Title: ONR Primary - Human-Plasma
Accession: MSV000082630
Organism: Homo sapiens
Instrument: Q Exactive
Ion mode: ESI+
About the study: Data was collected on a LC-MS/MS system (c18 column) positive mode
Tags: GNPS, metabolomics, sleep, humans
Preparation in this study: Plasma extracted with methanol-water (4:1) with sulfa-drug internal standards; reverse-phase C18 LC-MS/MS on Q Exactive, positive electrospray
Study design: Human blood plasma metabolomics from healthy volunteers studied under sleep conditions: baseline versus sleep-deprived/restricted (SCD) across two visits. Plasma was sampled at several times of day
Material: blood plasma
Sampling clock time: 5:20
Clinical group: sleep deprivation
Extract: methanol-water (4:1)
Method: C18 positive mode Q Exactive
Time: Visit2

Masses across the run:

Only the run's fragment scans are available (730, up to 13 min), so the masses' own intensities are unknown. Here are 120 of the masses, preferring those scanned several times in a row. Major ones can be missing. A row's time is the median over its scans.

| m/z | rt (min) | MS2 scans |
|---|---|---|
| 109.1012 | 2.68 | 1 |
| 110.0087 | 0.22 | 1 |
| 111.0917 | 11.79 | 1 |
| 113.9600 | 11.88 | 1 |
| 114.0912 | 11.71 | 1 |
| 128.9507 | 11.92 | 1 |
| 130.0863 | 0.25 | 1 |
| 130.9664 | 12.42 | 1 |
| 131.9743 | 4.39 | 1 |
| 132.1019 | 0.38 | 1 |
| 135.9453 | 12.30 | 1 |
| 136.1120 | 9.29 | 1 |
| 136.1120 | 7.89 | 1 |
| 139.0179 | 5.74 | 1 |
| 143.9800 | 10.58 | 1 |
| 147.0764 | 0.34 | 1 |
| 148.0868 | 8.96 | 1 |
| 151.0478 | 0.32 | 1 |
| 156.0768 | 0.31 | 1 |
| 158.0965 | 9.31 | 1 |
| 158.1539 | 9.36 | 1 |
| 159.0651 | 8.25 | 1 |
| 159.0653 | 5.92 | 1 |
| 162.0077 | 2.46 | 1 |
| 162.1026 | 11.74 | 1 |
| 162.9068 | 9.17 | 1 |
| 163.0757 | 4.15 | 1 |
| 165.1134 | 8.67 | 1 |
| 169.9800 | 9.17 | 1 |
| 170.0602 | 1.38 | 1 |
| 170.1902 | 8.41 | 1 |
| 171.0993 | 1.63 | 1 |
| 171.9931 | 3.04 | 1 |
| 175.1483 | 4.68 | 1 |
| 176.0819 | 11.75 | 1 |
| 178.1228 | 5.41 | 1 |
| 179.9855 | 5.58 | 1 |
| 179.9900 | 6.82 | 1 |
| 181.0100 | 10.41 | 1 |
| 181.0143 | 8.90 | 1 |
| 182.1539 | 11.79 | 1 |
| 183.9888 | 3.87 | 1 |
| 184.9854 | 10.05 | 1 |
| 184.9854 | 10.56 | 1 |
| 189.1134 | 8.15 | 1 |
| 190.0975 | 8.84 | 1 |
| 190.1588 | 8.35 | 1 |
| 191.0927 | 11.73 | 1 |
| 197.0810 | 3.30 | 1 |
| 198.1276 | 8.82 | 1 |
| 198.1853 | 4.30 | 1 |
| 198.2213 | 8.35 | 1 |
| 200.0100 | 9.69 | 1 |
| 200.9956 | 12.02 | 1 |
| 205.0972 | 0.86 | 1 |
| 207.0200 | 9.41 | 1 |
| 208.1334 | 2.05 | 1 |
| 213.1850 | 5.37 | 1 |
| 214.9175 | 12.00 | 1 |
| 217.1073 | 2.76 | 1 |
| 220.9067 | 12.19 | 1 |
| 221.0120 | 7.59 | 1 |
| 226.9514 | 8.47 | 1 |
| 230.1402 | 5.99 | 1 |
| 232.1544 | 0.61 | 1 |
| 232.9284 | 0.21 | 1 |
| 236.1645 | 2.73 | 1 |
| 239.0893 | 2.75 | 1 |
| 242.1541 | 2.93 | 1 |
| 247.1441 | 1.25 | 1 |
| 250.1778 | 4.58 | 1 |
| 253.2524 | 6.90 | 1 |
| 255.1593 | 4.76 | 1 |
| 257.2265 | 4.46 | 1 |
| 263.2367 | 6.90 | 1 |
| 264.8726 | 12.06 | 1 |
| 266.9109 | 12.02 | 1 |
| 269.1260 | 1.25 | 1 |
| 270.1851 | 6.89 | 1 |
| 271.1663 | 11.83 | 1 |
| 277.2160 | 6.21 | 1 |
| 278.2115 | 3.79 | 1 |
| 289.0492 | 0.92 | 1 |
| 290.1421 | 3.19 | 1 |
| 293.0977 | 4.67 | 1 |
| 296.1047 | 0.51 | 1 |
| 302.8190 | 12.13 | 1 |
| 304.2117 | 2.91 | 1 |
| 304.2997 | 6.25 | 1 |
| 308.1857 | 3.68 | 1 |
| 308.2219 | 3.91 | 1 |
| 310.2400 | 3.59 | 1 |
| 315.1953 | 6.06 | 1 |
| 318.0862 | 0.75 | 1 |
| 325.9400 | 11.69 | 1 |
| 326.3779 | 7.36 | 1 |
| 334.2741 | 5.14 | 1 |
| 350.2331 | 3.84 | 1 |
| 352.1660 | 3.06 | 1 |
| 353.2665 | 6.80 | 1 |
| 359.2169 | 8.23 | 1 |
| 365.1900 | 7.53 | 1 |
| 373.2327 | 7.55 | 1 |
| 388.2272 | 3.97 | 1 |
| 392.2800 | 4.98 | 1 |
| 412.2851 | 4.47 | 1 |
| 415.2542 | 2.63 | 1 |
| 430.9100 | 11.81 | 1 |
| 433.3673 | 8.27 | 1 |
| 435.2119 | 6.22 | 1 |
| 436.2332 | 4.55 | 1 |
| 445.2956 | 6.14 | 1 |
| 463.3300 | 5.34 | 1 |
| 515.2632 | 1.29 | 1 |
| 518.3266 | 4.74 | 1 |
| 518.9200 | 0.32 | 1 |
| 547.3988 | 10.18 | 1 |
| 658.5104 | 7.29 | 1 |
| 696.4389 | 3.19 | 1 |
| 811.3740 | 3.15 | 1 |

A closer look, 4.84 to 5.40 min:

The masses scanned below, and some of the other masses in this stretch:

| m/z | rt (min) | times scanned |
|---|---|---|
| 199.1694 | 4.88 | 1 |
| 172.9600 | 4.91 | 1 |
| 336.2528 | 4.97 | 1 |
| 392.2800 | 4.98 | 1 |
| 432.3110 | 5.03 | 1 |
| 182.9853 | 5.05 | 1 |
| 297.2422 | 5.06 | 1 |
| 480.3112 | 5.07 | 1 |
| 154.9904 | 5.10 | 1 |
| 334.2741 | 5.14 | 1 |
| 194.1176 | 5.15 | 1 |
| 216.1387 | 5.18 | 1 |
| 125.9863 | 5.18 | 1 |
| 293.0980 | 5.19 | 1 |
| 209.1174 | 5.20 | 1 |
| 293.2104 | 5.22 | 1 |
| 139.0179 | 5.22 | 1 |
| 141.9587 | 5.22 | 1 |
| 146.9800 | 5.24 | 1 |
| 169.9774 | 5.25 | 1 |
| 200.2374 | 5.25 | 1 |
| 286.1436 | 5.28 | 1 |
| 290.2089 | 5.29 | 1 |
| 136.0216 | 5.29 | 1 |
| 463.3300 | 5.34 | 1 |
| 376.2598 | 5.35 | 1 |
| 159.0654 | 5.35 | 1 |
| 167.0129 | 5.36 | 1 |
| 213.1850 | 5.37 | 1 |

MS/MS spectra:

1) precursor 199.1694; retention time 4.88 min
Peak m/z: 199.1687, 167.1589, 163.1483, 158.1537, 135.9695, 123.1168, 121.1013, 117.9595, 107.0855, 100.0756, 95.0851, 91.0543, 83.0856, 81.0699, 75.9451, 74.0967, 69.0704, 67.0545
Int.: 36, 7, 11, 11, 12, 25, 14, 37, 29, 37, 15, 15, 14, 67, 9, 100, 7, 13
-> Likely formula C12H22O2 ([M+H]+, ion C12H23O2+).
Peak assignments:
199.1687 = precursor
163.1483 = C12H19+ (2 H2O lost)
123.1168 = C9H15+ (C3H8O2 lost)
121.1013 = C9H13+
107.0855 = C8H11+
95.0851 = C7H11+
91.0543 = C7H7+
83.0856 = C6H11+
81.0699 = C6H9+
69.0704 = C5H9+
67.0545 = C5H7+

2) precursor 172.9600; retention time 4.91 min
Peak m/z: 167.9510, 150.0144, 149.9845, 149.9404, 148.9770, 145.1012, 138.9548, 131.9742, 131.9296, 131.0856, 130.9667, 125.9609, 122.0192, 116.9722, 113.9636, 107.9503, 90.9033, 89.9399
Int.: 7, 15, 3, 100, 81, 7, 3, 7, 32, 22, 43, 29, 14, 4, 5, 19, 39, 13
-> Reads as inorganic or metal-containing ion.

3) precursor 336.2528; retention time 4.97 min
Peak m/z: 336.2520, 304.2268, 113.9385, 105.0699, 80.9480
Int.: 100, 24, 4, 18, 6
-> Best ion formula, uncertain: C20H34NO3+. A better scan would help confirm this.
Peak assignments:
336.2520 = precursor
304.2268 = C19H30NO2+ (CH4O lost)
105.0699 = C8H9+

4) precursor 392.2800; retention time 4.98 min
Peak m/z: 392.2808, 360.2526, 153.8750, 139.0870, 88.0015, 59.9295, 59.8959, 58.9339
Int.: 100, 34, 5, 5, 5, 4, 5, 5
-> Best ion formula, uncertain: C23H38NO4+.
Structure candidates for C23H37NO4 [M+H]+, most likely first:
0.42 CCN1CC2(C)CCC(OC)C34C5CC6C(OC)CC(O)(C(CC23)C14)C5C6O
0.58 something else
Peak assignments:
392.2808 = precursor
360.2526 = C22H34NO3+ (CH4O lost)

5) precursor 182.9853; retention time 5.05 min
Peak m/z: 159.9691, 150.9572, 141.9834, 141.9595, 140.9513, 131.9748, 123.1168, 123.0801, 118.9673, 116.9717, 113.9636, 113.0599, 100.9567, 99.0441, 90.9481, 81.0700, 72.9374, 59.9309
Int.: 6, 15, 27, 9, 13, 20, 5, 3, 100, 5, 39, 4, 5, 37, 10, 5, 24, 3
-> Reads as inorganic or metal-containing ion.

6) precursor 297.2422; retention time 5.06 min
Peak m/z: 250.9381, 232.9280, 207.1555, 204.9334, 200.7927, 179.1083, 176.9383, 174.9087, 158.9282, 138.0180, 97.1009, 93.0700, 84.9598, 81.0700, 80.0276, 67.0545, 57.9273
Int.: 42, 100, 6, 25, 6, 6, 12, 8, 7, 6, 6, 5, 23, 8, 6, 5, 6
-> Reads as inorganic or metal-containing ion.

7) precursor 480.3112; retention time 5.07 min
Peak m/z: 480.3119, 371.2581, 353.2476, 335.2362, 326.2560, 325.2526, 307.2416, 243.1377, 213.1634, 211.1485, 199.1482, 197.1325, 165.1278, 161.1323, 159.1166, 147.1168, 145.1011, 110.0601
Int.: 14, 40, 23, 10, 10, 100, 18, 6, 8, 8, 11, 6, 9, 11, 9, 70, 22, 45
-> Likely formula C30H41NO4 ([M+H]+, ion C30H42NO4+).
Structure candidates for C30H41NO4 [M+H]+, most likely first:
0.09 CC(CCC(=O)Nc1ccc(O)cc1)C1CCC2C3CCC4CC(=O)CCC4(C)C3CC(=O)C12C (in silico)
0.06 CC(CCC(=O)Nc1ccccc1O)C1CCC2C3CCC4CC(=O)CCC4(C)C3CC(=O)C12C (in silico)
0.85 something else
Peak assignments:
480.3119 = precursor
371.2581 = C24H35O3+
353.2476 = C24H33O2+
335.2362 = C24H31O+
325.2526 = C23H33O+
307.2416 = C23H31+
243.1377 = C16H19O2+
213.1634 = C16H21+
211.1485 = C16H19+
199.1482 = C15H19+
197.1325 = C15H17+
165.1278 = C11H17O+
161.1323 = C12H17+
159.1166 = C12H15+
147.1168 = C11H15+
145.1011 = C11H13+
110.0601 = C6H8NO+

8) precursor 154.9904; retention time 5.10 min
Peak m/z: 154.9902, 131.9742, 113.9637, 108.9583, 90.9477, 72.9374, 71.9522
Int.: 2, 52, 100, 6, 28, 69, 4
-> Reads as inorganic or metal-containing ion.

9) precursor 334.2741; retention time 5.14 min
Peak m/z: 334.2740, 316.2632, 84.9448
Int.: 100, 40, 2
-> The ion is C21H36NO2+. A better scan would help confirm this.
Peak assignments:
334.2740 = precursor
316.2632 = C21H34NO+ (H2O lost)

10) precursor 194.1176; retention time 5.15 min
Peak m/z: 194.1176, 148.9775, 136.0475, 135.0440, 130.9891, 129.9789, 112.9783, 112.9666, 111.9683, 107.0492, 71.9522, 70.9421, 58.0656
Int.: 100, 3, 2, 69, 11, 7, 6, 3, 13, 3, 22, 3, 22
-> Likely formula C11H16NO2 ([M]+, ion C11H16NO2+).
Structure candidates for C11H16NO2 [M]+, most likely first:
0.48 (4-carboxyphenyl)methyl-trimethylazanium, C[N+](C)(C)Cc1ccc(C(=O)O)cc1
0.03 (3-carboxyphenyl)methyl-trimethylazanium, C[N+](C)(C)Cc1cccc(C(=O)O)c1
0.49 something else
Peak assignments:
194.1176 = precursor
135.0440 = C8H7O2+ (C3H9N lost)
107.0492 = C7H7O+ (C4H9NO lost)
58.0656 = C3H8N+

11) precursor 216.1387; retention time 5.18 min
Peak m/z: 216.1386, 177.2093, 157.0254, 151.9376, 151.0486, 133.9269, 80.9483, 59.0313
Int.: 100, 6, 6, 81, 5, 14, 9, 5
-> Reads as inorganic or metal-containing ion.

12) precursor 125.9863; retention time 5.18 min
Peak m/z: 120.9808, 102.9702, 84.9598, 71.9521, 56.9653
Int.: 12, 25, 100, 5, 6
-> Likely calcium adduct ion: CaC3H4NO2+.

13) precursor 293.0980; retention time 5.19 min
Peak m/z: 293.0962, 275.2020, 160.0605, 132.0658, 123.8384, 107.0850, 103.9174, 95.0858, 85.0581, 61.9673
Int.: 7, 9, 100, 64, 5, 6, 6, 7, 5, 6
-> Likely EDTA, O=C(O)CN(CCN(CC(=O)O)CC(=O)O)CC(=O)O (C10H16N2O8, [M+H]+). Likely class: Carboxylic acids and derivatives.
Structure candidates for C10H16N2O8 [M+H]+, most likely first:
0.73 EDTA, O=C(O)CN(CCN(CC(=O)O)CC(=O)O)CC(=O)O
0.06 O=CC(O)N(CCN(CC(=O)O)CC(=O)O)CC(=O)O
0.05 O=COCN(CCN(CC(=O)O)CC(=O)O)CC(=O)O
0.05 CC(=O)ON(CCN(CC(=O)O)CC(=O)O)CC(=O)O
0.11 something else
Peak assignments:
293.0962 = precursor
160.0605 = C6H10NO4+ (*CCN(CC(=O)O)CC(=O)O)
132.0658 = C5H10NO3+
107.0850 = C8H11+
95.0858 = C7H11+

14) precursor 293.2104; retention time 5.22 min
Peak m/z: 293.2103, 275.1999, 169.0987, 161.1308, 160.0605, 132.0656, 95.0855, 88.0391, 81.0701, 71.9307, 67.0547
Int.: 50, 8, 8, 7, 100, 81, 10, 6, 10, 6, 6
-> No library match. No formula scored well. Fragments with one fitting formula: 95.0855 C7H11+, 88.0391 C3H6NO2+, 81.0701 C6H9+, 67.0547 C5H7+.

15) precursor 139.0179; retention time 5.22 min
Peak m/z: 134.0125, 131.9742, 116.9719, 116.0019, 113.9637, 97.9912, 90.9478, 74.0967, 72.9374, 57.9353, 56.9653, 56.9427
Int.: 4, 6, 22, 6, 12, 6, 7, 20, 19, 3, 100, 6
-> Reads as inorganic or metal-containing ion.

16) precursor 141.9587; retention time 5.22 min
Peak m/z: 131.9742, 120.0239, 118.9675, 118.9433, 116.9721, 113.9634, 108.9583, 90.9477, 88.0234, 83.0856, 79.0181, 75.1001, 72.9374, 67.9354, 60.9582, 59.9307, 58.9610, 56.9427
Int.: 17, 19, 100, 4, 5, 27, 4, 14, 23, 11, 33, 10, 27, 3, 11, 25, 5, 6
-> Reads as inorganic or metal-containing ion.

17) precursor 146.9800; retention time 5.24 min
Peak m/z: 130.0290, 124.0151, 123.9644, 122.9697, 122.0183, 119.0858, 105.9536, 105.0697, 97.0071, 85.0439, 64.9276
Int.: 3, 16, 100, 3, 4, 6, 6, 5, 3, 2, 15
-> Reads as inorganic or metal-containing ion. A better scan would help confirm this.

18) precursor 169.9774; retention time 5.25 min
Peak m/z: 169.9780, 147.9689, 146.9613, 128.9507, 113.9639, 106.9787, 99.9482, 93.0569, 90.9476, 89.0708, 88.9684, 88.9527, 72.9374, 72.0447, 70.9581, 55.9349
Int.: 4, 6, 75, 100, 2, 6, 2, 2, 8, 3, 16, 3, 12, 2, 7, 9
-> Reads as inorganic or metal-containing ion.

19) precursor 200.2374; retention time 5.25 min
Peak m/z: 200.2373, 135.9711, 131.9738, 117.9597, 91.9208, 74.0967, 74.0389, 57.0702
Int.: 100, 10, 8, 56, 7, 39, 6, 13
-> The ion is C13H30N+.

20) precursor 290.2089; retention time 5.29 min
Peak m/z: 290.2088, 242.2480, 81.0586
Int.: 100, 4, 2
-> The ion is C16H29NNaO2+. This ion alone may not settle the call.

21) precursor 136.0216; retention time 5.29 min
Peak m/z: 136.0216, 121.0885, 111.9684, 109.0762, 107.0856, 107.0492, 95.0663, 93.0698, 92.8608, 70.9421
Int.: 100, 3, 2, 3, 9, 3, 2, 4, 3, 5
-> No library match. No formula scored well.

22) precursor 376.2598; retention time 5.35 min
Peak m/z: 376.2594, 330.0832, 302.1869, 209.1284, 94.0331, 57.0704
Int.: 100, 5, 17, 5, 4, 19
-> [M+H]+ of C21H33N3O3; best candidate, uncertain: CC(C)(C)C(=O)Nc1cc(NC(=O)C(C)(C)C)cc(NC(=O)C(C)(C)C)c1. A better scan would help confirm this.
Structure candidates for C21H33N3O3 [M+H]+, most likely first:
0.69 CC(C)(C)C(=O)Nc1cc(NC(=O)C(C)(C)C)cc(NC(=O)C(C)(C)C)c1
0.31 something else
Peak assignments:
376.2594 = precursor
302.1869 = C17H24N3O2+ (C4H10O lost)
209.1284 = C11H17N2O2+
57.0704 = C4H9+

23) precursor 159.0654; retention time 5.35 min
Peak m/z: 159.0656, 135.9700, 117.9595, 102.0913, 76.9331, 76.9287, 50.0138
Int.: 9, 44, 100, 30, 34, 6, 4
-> Reads as inorganic or metal-containing ion.

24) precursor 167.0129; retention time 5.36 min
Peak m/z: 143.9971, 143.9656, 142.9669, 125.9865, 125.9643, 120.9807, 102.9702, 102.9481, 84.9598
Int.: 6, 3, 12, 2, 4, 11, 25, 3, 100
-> Reads as inorganic or metal-containing ion.

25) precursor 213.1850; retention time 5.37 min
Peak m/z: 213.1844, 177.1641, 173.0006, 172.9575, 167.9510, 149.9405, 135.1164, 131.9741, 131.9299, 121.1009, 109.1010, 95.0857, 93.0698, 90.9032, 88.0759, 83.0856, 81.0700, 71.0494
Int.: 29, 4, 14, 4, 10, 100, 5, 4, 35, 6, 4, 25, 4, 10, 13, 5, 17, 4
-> Likely formula C13H24O2 ([M+H]+, ion C13H25O2+). Some main peaks are unassigned, so the spectrum may be mixed.

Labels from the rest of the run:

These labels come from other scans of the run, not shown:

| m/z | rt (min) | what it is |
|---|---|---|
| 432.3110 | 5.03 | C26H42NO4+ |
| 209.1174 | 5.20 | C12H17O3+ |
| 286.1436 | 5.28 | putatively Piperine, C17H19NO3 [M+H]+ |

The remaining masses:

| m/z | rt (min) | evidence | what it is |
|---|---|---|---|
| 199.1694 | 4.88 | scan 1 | probably C12H22O2 [M+H]+ |
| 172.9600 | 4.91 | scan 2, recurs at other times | probably an inorganic or metal-containing ion (perhaps background, or a peak's tail) |
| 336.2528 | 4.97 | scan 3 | tentatively C20H34NO3+ |
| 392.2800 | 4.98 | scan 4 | tentatively C23H38NO4+ |
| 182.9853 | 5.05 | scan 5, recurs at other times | probably an inorganic or metal-containing ion (perhaps background, or a peak's tail) |
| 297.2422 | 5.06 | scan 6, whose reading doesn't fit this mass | unknown |
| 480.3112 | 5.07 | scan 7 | probably C30H41NO4 [M+H]+ |
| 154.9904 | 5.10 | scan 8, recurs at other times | probably an inorganic or metal-containing ion (perhaps background, or a peak's tail) |
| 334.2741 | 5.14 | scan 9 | probably C21H36NO2+ |
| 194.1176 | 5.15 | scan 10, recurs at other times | probably C11H16NO2 [M]+ (perhaps background, or a peak's tail) |
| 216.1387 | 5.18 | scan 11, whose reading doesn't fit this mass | unknown |
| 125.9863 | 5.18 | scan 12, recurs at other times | probably a calcium adduct ion (perhaps background, or a peak's tail) |
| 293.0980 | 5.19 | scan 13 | likely EDTA, C10H16N2O8 [M+H]+, usually a lab contaminant |
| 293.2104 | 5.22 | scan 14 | unknown |
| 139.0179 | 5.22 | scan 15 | probably an inorganic or metal-containing ion |
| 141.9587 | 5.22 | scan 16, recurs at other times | probably an inorganic or metal-containing ion (perhaps background, or a peak's tail) |
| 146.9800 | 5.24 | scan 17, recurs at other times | probably an inorganic or metal-containing ion (perhaps background, or a peak's tail) |
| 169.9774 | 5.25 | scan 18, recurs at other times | probably an inorganic or metal-containing ion (perhaps background, or a peak's tail) |
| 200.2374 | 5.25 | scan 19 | probably C13H30N+ |
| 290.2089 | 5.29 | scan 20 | probably C16H29NNaO2+ |
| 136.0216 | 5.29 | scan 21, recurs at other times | unknown (perhaps background, or a peak's tail) |
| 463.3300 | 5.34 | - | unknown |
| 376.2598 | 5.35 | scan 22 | tentatively CC(C)(C)C(=O)Nc1cc(NC(=O)C(C)(C)C)cc(NC(=O)C(C)(C)C)c1, C21H33N3O3 [M+H]+, usually a lab contaminant |
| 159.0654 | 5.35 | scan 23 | probably an inorganic or metal-containing ion |
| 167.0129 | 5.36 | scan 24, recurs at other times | probably an inorganic or metal-containing ion (perhaps background, or a peak's tail) |
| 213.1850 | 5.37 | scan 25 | probably C13H24O2 [M+H]+ (the spectrum may be mixed) |